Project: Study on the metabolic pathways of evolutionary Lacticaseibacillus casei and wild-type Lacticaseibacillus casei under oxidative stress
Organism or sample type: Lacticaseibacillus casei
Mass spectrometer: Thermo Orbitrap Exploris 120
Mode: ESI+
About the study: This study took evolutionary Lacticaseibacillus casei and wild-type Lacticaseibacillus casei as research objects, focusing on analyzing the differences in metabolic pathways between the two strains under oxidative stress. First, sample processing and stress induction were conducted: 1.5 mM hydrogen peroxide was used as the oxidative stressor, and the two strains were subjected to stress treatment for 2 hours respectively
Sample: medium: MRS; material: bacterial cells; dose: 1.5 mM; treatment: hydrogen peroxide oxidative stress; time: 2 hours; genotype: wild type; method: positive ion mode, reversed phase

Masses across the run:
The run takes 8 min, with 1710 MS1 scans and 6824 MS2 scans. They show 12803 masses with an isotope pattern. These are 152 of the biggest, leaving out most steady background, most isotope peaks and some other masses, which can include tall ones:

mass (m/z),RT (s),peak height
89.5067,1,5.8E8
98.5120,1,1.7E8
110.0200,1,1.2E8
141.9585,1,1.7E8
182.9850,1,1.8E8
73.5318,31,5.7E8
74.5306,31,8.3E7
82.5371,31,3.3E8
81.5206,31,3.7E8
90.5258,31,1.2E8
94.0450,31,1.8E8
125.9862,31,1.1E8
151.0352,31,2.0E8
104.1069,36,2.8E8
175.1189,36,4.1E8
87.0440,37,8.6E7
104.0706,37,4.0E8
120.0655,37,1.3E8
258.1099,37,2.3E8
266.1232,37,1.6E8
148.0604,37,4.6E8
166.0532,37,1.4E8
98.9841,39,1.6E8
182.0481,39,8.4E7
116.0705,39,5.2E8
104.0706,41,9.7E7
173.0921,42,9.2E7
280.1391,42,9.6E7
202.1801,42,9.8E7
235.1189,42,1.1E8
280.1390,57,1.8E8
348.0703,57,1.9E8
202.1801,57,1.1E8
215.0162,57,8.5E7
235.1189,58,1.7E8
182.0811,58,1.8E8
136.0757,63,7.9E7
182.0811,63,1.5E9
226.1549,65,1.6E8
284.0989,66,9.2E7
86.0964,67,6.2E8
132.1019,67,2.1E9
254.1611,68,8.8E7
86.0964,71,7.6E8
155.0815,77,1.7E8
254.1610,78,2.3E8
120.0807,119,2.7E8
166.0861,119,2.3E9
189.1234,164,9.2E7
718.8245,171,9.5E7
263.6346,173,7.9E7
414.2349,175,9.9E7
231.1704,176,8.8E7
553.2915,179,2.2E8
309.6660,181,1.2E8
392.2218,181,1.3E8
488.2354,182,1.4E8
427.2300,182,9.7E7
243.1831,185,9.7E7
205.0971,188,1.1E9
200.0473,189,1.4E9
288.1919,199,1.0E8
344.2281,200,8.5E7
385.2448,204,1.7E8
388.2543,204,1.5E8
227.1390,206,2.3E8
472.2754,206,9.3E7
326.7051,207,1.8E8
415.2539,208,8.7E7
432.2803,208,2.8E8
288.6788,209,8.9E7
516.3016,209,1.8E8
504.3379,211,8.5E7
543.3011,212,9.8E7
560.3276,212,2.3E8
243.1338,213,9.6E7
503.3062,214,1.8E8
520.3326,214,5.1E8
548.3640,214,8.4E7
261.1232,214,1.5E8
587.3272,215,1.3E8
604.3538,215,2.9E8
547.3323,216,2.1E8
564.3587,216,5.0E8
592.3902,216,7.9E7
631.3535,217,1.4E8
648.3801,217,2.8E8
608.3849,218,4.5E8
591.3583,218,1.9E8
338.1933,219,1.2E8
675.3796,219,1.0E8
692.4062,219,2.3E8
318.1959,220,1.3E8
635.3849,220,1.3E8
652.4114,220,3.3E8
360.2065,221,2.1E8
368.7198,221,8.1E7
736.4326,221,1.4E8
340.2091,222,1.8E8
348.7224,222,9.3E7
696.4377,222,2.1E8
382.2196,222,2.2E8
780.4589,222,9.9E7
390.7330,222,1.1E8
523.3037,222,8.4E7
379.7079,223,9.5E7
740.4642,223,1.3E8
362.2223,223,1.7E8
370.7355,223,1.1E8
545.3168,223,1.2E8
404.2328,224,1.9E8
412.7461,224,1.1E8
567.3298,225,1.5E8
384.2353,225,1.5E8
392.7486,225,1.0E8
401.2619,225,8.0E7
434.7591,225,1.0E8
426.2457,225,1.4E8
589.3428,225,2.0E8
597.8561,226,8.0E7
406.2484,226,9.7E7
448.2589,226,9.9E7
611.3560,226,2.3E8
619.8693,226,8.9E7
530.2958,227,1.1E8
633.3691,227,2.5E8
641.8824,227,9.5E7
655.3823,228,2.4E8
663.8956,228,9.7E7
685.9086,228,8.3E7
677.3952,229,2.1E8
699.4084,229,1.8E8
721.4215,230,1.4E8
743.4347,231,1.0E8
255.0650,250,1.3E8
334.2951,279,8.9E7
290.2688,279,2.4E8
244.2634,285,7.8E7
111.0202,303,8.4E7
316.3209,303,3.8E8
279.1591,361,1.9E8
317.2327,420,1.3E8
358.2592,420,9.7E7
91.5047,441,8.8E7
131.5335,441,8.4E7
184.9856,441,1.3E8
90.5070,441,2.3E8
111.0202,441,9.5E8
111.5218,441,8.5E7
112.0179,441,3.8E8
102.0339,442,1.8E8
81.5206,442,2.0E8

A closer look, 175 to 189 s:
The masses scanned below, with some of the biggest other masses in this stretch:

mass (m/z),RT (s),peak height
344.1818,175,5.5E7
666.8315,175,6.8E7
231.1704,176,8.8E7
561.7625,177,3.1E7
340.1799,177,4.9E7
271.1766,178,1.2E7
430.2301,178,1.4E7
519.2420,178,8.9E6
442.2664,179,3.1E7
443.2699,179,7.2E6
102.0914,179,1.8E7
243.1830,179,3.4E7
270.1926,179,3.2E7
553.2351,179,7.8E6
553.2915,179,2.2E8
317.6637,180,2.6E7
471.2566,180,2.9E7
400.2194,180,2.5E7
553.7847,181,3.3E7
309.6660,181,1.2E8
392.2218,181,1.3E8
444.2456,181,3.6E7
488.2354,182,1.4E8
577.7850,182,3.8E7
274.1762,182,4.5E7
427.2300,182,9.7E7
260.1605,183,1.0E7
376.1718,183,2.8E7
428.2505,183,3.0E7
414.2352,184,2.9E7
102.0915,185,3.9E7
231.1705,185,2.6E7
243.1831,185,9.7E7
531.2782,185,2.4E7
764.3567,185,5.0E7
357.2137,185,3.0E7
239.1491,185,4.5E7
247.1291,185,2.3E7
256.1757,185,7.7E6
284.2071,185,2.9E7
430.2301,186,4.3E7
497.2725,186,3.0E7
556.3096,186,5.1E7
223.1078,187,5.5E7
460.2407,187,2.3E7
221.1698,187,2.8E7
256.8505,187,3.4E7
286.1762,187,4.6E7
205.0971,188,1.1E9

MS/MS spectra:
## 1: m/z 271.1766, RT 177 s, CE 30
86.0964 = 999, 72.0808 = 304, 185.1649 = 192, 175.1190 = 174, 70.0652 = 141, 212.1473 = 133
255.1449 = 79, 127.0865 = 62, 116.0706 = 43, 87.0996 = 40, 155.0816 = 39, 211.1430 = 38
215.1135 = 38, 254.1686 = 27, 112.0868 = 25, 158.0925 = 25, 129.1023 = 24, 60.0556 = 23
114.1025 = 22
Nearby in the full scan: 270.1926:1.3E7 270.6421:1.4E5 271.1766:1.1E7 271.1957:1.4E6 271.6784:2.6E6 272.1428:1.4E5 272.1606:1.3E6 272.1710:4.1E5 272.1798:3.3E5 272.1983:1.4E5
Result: Best ion formula, uncertain: C12H23N4O3+.
Peak assignments: 70.0652 = C4H8N+ | 72.0808 = C4H10N+ | 86.0964 = C5H12N+ | 116.0706 = C5H10NO2+ | 127.0865 = C6H11N2O+ | 175.1190 = C6H15N4O2+ | 185.1649 = C10H21N2O+ | 255.1449 = C11H19N4O3+

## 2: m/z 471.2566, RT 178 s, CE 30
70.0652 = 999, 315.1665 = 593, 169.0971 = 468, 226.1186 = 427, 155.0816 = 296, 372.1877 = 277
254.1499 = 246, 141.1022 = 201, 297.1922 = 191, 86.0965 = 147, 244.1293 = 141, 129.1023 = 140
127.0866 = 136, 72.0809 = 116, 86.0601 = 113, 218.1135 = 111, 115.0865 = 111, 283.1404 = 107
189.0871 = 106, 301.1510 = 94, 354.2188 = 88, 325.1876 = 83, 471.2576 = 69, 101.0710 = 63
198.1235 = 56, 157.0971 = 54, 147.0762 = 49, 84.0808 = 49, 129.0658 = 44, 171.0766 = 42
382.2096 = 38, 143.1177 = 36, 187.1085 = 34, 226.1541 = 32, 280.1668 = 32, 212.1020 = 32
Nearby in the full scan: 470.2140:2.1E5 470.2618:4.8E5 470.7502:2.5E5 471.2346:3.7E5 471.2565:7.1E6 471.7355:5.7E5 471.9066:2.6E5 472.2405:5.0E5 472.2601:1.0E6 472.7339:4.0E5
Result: C20H35N6O7+; most likely C20H34N6O7 as [M+H]+. No structure assigned. Likely class: Polypeptides.
Peak assignments: 70.0652 = C4H8N+ | 72.0809 = C4H10N+ | 84.0808 = C5H10N+ | 86.0601 = C4H8NO+ | 86.0965 = C5H12N+ | 101.0710 = C4H9N2O+ | 115.0865 = C5H11N2O+ | 127.0866 = C6H11N2O+ | 129.0658 = C5H9N2O2+ | 129.1023 = C6H13N2O+ | 141.1022 = C7H13N2O+ | 147.0762 = C5H11N2O3+ | 155.0816 = C7H11N2O2+ | 157.0971 = C7H13N2O2+ | 169.0971 = C8H13N2O2+ | 171.0766 = C7H11N2O3+ | 189.0871 = C7H13N2O4+ | 198.1235 = C9H16N3O2+ | 218.1135 = C8H16N3O4+ | 226.1186 = C10H16N3O3+ | 244.1293 = C10H18N3O4+ | 254.1499 = C12H20N3O3+ | 283.1404 = C12H19N4O4+ | 297.1922 = C14H25N4O3+ | 301.1510 = C12H21N4O5+ | 315.1665 = C13H23N4O5+ | 325.1876 = C15H25N4O4+ | 372.1877 = C15H26N5O6+ | 471.2576 = C20H35N6O7+ (precursor)

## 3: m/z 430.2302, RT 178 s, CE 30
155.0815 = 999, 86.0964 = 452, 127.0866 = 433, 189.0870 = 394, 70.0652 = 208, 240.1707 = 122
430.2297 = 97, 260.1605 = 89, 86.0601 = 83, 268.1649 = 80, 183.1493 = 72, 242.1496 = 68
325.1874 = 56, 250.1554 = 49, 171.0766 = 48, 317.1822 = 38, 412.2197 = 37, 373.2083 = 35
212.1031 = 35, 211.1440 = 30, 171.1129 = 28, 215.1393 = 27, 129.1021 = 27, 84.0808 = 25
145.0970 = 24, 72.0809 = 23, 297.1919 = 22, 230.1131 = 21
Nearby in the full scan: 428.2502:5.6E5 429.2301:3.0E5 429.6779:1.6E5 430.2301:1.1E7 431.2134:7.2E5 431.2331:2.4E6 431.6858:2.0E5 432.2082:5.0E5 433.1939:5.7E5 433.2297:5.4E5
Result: C18H32N5O7+; most likely C18H31N5O7 as [M+H]+. No structure assigned.
Candidates for C18H31N5O7 [M+H]+, with the chance of each: CC(C)CC(NC(=O)C1CCCN1C(=O)CN)C(=O)NCC(=O)NC(CO)C(=O)O, p=0.20 | CCC(C)C(NC(=O)C1CCCN1C(=O)CN)C(=O)NCC(=O)NC(CO)C(=O)O, p=0.06 | something else, p=0.74
Peak assignments: 70.0652 = C4H8N+ | 86.0601 = C4H8NO+ | 86.0964 = C5H12N+ | 127.0866 = C6H11N2O+ | 155.0815 = C7H11N2O2+ | 171.0766 = C7H11N2O3+ | 183.1493 = C10H19N2O+ | 189.0870 = C7H13N2O4+ | 240.1707 = C12H22N3O2+ | 242.1496 = C11H20N3O3+ | 250.1554 = C13H20N3O2+ | 260.1605 = C11H22N3O4+ | 268.1649 = C13H22N3O3+ | 325.1874 = C15H25N4O4+ | 430.2297 = C18H32N5O7+ (precursor)

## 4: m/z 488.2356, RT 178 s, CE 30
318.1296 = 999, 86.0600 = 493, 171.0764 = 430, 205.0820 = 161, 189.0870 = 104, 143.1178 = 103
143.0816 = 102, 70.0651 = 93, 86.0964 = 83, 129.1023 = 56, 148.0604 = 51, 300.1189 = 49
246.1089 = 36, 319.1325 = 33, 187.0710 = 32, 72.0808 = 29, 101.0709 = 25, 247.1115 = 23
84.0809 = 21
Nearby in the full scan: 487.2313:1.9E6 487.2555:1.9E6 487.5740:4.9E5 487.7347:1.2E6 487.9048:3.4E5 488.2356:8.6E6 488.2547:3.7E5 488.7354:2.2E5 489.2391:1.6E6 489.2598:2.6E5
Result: [M+H]+ of C20H33N5O9; a weak lead is CC(C)CC(NC(=O)CN)C(=O)N1CC(O)CC1C(=O)NCC(=O)NC(CCC(=O)O)C(=O)O or something close to it.
Candidates for C20H33N5O9 [M+H]+, with the chance of each: CC(C)CC(NC(=O)CN)C(=O)N1CC(O)CC1C(=O)NCC(=O)NC(CCC(=O)O)C(=O)O, p=0.41 | CCC(C)C(NC(=O)CN)C(=O)N1CC(O)CC1C(=O)NCC(=O)NC(CCC(=O)O)C(=O)O (in silico), p=0.04 | something else, p=0.55
Peak assignments: 70.0651 = C4H8N+ | 86.0600 = C4H8NO+ | 86.0964 = C5H12N+ | 129.1023 = C6H13N2O+ | 143.0816 = C6H11N2O2+ | 143.1178 = C7H15N2O+ | 148.0604 = C5H10NO4+ | 171.0764 = C7H11N2O3+ | 189.0870 = C7H13N2O4+ | 205.0820 = C7H13N2O5+ | 300.1189 = C12H18N3O6+ | 318.1296 = C12H20N3O7+

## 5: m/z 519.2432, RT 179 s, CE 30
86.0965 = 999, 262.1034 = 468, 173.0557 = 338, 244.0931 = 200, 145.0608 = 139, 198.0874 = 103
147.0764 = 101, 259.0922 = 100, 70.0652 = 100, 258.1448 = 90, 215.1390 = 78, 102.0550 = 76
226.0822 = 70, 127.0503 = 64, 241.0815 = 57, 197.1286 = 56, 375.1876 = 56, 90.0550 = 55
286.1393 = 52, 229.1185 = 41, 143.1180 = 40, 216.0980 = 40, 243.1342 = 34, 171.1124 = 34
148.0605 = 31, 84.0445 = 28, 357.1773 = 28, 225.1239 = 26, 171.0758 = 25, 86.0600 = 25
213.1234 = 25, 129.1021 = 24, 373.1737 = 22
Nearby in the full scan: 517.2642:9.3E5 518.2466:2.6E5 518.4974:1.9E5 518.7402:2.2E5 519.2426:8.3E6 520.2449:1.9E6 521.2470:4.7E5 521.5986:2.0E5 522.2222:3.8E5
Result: C20H35N6O10+; most likely C20H34N6O10 as [M+H]+. No structure assigned. Likely class: Polypeptides.
Peak assignments: 70.0652 = C4H8N+ | 86.0965 = C5H12N+ | 90.0550 = C3H8NO2+ | 102.0550 = C4H8NO2+ | 127.0503 = C5H7N2O2+ | 143.1180 = C7H15N2O+ | 145.0608 = C5H9N2O3+ | 147.0764 = C5H11N2O3+ | 173.0557 = C6H9N2O4+ | 197.1286 = C10H17N2O2+ | 198.0874 = C8H12N3O3+ | 215.1390 = C10H19N2O3+ | 216.0980 = C8H14N3O4+ | 226.0822 = C9H12N3O4+ | 229.1185 = C10H17N2O4+ | 241.0815 = C10H13N2O5+ | 244.0931 = C9H14N3O5+ | 258.1448 = C11H20N3O4+ | 259.0922 = C10H15N2O6+ | 262.1034 = C9H16N3O6+ | 286.1393 = C12H20N3O5+ | 375.1876 = C15H27N4O7+

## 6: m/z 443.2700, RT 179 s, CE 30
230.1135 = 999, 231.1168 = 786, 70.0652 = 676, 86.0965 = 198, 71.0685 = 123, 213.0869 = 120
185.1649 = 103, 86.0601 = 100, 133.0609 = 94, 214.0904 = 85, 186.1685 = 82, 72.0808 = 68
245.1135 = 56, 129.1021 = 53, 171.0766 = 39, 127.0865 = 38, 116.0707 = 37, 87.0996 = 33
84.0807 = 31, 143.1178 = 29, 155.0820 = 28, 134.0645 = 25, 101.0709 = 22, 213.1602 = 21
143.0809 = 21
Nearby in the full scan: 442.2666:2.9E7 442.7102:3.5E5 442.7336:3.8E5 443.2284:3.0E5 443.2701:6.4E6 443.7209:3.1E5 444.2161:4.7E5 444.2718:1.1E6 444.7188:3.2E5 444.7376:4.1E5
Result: C20H36N5O6+; most likely C20H35N5O6 as [M+H]+. No structure assigned. What was isolated is the M+1 isotope of that ion.

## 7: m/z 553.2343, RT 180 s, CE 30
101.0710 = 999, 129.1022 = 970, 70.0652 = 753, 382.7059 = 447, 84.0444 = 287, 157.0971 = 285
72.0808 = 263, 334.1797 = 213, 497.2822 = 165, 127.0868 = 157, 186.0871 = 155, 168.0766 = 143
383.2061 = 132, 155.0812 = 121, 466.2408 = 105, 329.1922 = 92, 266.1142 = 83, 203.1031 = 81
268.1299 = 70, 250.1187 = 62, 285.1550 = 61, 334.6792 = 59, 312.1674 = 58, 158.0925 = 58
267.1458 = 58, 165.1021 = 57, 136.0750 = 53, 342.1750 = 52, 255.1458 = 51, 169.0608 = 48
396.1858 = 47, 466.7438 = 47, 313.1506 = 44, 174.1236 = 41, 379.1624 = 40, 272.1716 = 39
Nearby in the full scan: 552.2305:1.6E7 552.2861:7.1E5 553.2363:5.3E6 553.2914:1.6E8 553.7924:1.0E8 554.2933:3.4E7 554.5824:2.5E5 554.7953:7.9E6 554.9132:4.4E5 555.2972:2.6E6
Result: [M+H]+ of C24H33N5O10; a weak lead is CC(NC(=O)C(N)CC(=O)O)C(=O)NC(Cc1ccc(O)cc1)C(=O)N1CCCC1C(=O)NC(CO)C(=O)O or something close to it. Likely class: Polypeptides. What was isolated is the M+1 isotope of that ion. The spectrum may be mixed.

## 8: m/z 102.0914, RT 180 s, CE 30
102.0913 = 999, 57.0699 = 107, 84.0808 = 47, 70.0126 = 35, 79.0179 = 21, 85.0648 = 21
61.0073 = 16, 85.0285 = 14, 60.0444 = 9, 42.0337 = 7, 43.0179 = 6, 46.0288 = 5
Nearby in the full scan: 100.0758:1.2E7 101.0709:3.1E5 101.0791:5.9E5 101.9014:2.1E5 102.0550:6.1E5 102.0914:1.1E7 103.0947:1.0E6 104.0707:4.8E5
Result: Ion formula C5H12NO+; adduct and structure open.
Peak assignments: 42.0337 = C2H4N+ | 43.0179 = C2H3O+ | 46.0288 = CH4NO+ | 57.0699 = C4H9+ | 60.0444 = C2H6NO+ | 84.0808 = C5H10N+ | 85.0648 = C5H9O+ | 102.0913 = C5H12NO+ (precursor)

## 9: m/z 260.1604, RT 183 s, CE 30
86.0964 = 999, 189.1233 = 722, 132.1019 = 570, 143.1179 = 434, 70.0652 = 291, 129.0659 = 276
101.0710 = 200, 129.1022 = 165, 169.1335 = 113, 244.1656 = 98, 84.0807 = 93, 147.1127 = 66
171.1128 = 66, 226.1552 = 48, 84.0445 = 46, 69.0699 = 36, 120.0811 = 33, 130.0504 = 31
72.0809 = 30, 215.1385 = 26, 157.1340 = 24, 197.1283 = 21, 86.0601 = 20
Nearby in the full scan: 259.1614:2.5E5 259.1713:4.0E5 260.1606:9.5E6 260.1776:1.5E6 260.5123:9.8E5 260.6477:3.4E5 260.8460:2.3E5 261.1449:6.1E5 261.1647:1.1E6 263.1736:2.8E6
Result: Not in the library, but it fragments like Gly-Ile (CCC(C)C(NC(=O)CN)C(=O)O) offset by +71.0371 = +C3H5NO. Likely C11H21N3O4, observed as [M+H]+. The link is tentative.
Peak assignments: 69.0699 = C5H9+ | 70.0652 = C4H8N+ | 72.0809 = C4H10N+ | 84.0445 = C4H6NO+ | 84.0807 = C5H10N+ | 86.0601 = C4H8NO+ | 86.0964 = C5H12N+ | 120.0811 = C8H10N+ | 129.1022 = C6H13N2O+ | 130.0504 = C5H8NO3+ | 132.1019 = C6H14NO2+ | 143.1179 = C7H15N2O+ | 147.1127 = C6H15N2O2+ | 157.1340 = C8H17N2O+ | 171.1128 = C8H15N2O2+ | 189.1233 = C8H17N2O3+ | 197.1283 = C10H17N2O2+ | 215.1385 = C10H19N2O3+

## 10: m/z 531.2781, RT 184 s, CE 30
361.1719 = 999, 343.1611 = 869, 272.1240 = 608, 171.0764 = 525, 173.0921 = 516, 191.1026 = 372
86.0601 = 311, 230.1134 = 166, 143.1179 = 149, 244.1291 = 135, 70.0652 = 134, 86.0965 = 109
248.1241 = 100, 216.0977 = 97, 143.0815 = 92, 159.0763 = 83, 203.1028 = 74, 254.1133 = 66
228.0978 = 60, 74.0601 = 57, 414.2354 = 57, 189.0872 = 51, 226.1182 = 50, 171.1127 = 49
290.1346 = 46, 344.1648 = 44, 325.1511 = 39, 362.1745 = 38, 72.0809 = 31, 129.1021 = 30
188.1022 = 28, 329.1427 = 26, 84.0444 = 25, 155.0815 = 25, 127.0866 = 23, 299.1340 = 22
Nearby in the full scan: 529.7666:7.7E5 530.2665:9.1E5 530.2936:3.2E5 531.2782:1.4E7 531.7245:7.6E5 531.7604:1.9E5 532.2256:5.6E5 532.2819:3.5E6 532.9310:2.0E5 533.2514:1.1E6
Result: C22H39N6O9+; most likely C22H38N6O9 as [M+H]+. No structure assigned. Likely class: Carboxylic acids and derivatives.
Peak assignments: 70.0652 = C4H8N+ | 74.0601 = C3H8NO+ | 86.0601 = C4H8NO+ | 86.0965 = C5H12N+ | 143.0815 = C6H11N2O2+ | 143.1179 = C7H15N2O+ | 159.0763 = C6H11N2O3+ | 171.0764 = C7H11N2O3+ | 171.1127 = C8H15N2O2+ | 173.0921 = C7H13N2O3+ | 189.0872 = C7H13N2O4+ | 191.1026 = C7H15N2O4+ | 203.1028 = C8H15N2O4+ | 216.0977 = C8H14N3O4+ | 226.1182 = C10H16N3O3+ | 228.0978 = C9H14N3O4+ | 230.1134 = C9H16N3O4+ | 244.1291 = C10H18N3O4+ | 248.1241 = C9H18N3O5+ | 254.1133 = C11H16N3O4+ | 272.1240 = C11H18N3O5+ | 290.1346 = C11H20N3O6+ | 343.1611 = C14H23N4O6+ | 361.1719 = C14H25N4O7+ | 414.2354 = C18H32N5O6+

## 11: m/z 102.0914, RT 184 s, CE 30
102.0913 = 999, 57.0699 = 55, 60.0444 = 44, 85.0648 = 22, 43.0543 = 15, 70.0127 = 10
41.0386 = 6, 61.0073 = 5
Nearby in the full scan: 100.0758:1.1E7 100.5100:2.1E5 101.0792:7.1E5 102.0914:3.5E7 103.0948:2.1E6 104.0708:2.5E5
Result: Ion formula C5H12NO+; adduct and structure open.
Peak assignments: 41.0386 = C3H5+ | 43.0543 = C3H7+ | 57.0699 = C4H9+ | 60.0444 = C2H6NO+ | 85.0648 = C5H9O+ | 102.0913 = C5H12NO+ (precursor)

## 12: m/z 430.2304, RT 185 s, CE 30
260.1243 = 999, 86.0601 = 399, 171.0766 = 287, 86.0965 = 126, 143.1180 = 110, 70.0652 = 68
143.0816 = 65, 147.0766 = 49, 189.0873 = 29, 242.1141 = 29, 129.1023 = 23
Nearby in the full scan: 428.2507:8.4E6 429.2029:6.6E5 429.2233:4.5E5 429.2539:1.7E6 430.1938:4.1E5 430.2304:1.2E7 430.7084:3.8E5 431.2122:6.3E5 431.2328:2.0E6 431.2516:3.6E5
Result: C18H32N5O7+; most likely C18H31N5O7 as [M+H]+. No structure assigned. Likely class: Carboxylic acids and derivatives.
Candidates for C18H31N5O7 [M+H]+, with the chance of each: CC(C)CC(NC(=O)CN)C(=O)N1CC(O)CC1C(=O)NCC(=O)NC(C)C(=O)O (in silico), p=0.08 | CCC(C)C(NC(=O)CN)C(=O)N1CC(O)CC1C(=O)NCC(=O)NC(C)C(=O)O (in silico), p=0.03 | something else, p=0.89
Peak assignments: 70.0652 = C4H8N+ | 86.0601 = C4H8NO+ | 86.0965 = C5H12N+ | 143.0816 = C6H11N2O2+ | 143.1180 = C7H15N2O+ | 147.0766 = C5H11N2O3+ | 171.0766 = C7H11N2O3+ | 260.1243 = C10H18N3O5+

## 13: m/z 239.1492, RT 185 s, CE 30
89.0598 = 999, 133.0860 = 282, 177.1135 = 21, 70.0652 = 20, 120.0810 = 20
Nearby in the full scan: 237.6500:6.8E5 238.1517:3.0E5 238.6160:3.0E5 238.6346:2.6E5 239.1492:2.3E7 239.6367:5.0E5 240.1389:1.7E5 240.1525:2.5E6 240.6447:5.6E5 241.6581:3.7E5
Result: Ion formula C10H23O6+; adduct and structure open. Likely class: Organooxygen compounds.
Peak assignments: 89.0598 = C4H9O2+ | 133.0860 = C6H13O3+

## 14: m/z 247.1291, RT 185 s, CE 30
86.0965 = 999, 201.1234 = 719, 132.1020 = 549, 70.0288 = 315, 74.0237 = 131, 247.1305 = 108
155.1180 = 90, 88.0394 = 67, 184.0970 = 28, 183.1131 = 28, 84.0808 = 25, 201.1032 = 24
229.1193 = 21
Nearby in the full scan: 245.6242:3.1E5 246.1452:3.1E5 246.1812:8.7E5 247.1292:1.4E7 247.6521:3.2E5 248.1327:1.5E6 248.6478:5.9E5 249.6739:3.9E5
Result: Ion formula C10H19N2O5+; adduct and structure open.
Peak assignments: 70.0288 = C3H4NO+ | 74.0237 = C2H4NO2+ | 86.0965 = C5H12N+ | 88.0394 = C3H6NO2+ | 132.1020 = C6H14NO2+ | 155.1180 = C8H15N2O+ | 201.1234 = C9H17N2O3+ | 247.1305 = C10H19N2O5+ (precursor)

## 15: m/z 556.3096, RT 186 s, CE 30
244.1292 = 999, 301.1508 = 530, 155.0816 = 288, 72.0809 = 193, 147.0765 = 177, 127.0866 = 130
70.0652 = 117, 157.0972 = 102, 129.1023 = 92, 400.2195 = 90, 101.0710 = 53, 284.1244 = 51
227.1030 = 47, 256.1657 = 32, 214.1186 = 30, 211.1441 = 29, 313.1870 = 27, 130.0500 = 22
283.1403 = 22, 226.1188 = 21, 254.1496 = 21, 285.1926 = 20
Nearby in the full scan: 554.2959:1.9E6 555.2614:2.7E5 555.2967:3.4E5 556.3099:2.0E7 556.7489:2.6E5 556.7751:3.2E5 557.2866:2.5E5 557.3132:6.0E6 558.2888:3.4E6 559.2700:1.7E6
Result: C24H42N7O8+; most likely C24H41N7O8 as [M+H]+. No structure assigned.
Peak assignments: 70.0652 = C4H8N+ | 72.0809 = C4H10N+ | 101.0710 = C4H9N2O+ | 127.0866 = C6H11N2O+ | 129.1023 = C6H13N2O+ | 147.0765 = C5H11N2O3+ | 155.0816 = C7H11N2O2+ | 157.0972 = C7H13N2O2+ | 244.1292 = C10H18N3O4+ | 301.1508 = C12H21N4O5+ | 400.2195 = C17H30N5O6+

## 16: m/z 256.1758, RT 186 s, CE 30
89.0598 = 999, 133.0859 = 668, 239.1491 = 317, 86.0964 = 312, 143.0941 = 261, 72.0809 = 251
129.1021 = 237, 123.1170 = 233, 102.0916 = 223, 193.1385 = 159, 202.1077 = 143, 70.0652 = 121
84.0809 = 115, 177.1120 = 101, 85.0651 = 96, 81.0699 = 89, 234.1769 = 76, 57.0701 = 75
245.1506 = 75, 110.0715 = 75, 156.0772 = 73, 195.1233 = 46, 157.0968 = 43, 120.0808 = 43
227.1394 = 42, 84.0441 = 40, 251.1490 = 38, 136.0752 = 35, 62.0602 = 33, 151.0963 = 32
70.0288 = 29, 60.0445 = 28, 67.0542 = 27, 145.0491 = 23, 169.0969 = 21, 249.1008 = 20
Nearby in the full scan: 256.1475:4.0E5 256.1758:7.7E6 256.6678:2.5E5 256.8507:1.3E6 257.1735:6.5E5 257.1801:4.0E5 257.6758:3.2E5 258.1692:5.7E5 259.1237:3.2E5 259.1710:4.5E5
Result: Ion formula C10H26NO6+; adduct and structure open. This ion alone may not settle the call.
Peak assignments: 57.0701 = C4H9+ | 81.0699 = C6H9+ | 85.0651 = C5H9O+ | 89.0598 = C4H9O2+ | 123.1170 = C9H15+ | 133.0859 = C6H13O3+ | 177.1120 = C8H17O4+ | 195.1233 = C8H19O5+ | 239.1491 = C10H23O6+

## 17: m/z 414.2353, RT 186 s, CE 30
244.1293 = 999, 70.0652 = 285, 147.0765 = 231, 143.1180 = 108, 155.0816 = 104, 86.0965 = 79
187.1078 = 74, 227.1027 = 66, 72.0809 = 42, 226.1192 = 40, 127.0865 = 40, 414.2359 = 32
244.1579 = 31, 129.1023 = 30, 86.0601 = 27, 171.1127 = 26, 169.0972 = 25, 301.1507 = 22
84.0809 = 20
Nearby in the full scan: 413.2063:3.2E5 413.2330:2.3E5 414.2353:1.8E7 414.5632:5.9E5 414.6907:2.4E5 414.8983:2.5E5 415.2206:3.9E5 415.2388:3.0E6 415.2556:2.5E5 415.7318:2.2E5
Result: C18H32N5O6+; most likely C18H31N5O6 as [M+H]+. No structure assigned. Likely class: Polypeptides.
Candidates for C18H31N5O6 [M+H]+, with the chance of each: CC(C)CC(NC(=O)CN)C(=O)N1CCCC1C(=O)NC(CCC(N)=O)C(=O)O (in silico), p=0.06 | CCC(C)C(NC(=O)CN)C(=O)N1CCCC1C(=O)NC(CCC(N)=O)C(=O)O (in silico), p=0.05 | something else, p=0.89
Peak assignments: 70.0652 = C4H8N+ | 72.0809 = C4H10N+ | 86.0965 = C5H12N+ | 127.0865 = C6H11N2O+ | 143.1180 = C7H15N2O+ | 147.0765 = C5H11N2O3+ | 155.0816 = C7H11N2O2+ | 187.1078 = C8H15N2O3+ | 226.1192 = C10H16N3O3+ | 227.1027 = C10H15N2O4+ | 244.1293 = C10H18N3O4+ | 414.2359 = C18H32N5O6+ (precursor)

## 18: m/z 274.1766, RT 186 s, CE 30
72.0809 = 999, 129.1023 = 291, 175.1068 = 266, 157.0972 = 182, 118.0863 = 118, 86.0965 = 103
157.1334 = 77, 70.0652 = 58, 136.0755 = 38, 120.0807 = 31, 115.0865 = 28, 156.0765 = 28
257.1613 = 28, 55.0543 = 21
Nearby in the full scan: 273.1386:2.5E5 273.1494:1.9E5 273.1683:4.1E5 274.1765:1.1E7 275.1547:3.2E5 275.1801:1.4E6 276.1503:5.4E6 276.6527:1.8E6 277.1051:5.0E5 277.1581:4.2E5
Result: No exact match. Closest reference: Gly-Val, CC(C)C(NC(=O)CN)C(=O)O ([M+H]+ 175.1077), shifted by +99.0684 (+C5H9NO). So [M+H]+ of C12H23N3O4. The formula is firmer than the structure.
Peak assignments: 55.0543 = C4H7+ | 70.0652 = C4H8N+ | 72.0809 = C4H10N+ | 86.0965 = C5H12N+ | 115.0865 = C5H11N2O+ | 118.0863 = C5H12NO2+ | 129.1023 = C6H13N2O+ | 157.0972 = C7H13N2O2+ | 175.1068 = C7H15N2O3+

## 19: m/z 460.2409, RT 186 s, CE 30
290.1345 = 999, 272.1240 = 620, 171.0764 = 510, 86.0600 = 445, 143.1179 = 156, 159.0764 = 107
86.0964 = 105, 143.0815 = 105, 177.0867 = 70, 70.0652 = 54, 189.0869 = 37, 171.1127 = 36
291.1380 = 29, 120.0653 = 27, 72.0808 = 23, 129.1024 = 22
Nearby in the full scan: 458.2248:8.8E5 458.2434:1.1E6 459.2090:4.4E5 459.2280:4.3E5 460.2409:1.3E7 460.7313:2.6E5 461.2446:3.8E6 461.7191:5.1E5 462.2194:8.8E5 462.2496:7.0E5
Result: C19H34N5O8+; most likely C19H33N5O8 as [M+H]+. No structure assigned.
Peak assignments: 70.0652 = C4H8N+ | 86.0600 = C4H8NO+ | 86.0964 = C5H12N+ | 143.0815 = C6H11N2O2+ | 143.1179 = C7H15N2O+ | 159.0764 = C6H11N2O3+ | 171.0764 = C7H11N2O3+ | 177.0867 = C6H13N2O4+ | 272.1240 = C11H18N3O5+ | 290.1345 = C11H20N3O6+

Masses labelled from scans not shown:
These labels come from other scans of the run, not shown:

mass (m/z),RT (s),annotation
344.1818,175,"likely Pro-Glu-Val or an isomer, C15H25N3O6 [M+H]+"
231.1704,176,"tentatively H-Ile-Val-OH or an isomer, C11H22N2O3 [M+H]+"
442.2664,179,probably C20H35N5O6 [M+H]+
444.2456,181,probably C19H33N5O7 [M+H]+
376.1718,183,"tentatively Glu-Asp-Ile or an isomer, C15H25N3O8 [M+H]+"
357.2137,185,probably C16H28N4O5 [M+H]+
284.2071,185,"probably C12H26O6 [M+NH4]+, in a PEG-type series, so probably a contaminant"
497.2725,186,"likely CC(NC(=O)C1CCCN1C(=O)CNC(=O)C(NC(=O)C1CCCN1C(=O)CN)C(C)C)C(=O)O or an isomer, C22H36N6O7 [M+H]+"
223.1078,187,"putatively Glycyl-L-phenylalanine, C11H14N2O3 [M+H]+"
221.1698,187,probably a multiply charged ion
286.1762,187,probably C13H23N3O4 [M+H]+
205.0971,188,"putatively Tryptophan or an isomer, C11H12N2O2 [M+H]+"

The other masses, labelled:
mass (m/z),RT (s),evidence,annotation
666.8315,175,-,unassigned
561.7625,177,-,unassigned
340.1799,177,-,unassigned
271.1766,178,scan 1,tentatively C12H23N4O3+
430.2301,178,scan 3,probably C18H31N5O7 [M+H]+
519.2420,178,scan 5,probably C20H34N6O10 [M+H]+
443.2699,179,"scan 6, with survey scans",probably an isotope peak of 442.2664
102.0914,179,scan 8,C5H12NO+
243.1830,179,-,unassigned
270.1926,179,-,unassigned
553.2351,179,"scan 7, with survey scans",probably an isotope peak of 552.2307
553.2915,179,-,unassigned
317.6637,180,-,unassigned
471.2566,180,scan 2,probably C20H34N6O7 [M+H]+
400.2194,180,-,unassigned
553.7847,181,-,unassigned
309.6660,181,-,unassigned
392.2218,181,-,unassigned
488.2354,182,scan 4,"tentatively CC(C)CC(NC(=O)CN)C(=O)N1CC(O)CC1C(=O)NCC(=O)NC(CCC(=O)O)C(=O)O or an isomer, C20H33N5O9 [M+H]+"
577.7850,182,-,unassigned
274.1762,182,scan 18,probably C12H23N3O4 [M+H]+
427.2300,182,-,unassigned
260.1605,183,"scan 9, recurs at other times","probably C11H21N3O4 [M+H]+ (perhaps background, or a peak's tail)"
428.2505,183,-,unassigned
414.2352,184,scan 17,probably C18H31N5O6 [M+H]+
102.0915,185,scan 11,C5H12NO+
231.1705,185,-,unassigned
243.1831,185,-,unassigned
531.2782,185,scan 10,probably C22H38N6O9 [M+H]+
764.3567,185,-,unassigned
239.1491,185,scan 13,"C10H23O6+, in a PEG-type series, so probably a contaminant"
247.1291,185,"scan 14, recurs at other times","C10H19N2O5+ (perhaps background, or a peak's tail)"
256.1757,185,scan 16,"probably C10H26NO6+, in a PEG-type series, so probably a contaminant"
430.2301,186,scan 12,probably C18H31N5O7 [M+H]+
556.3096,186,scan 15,probably C24H41N7O8 [M+H]+
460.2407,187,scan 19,probably C19H33N5O8 [M+H]+
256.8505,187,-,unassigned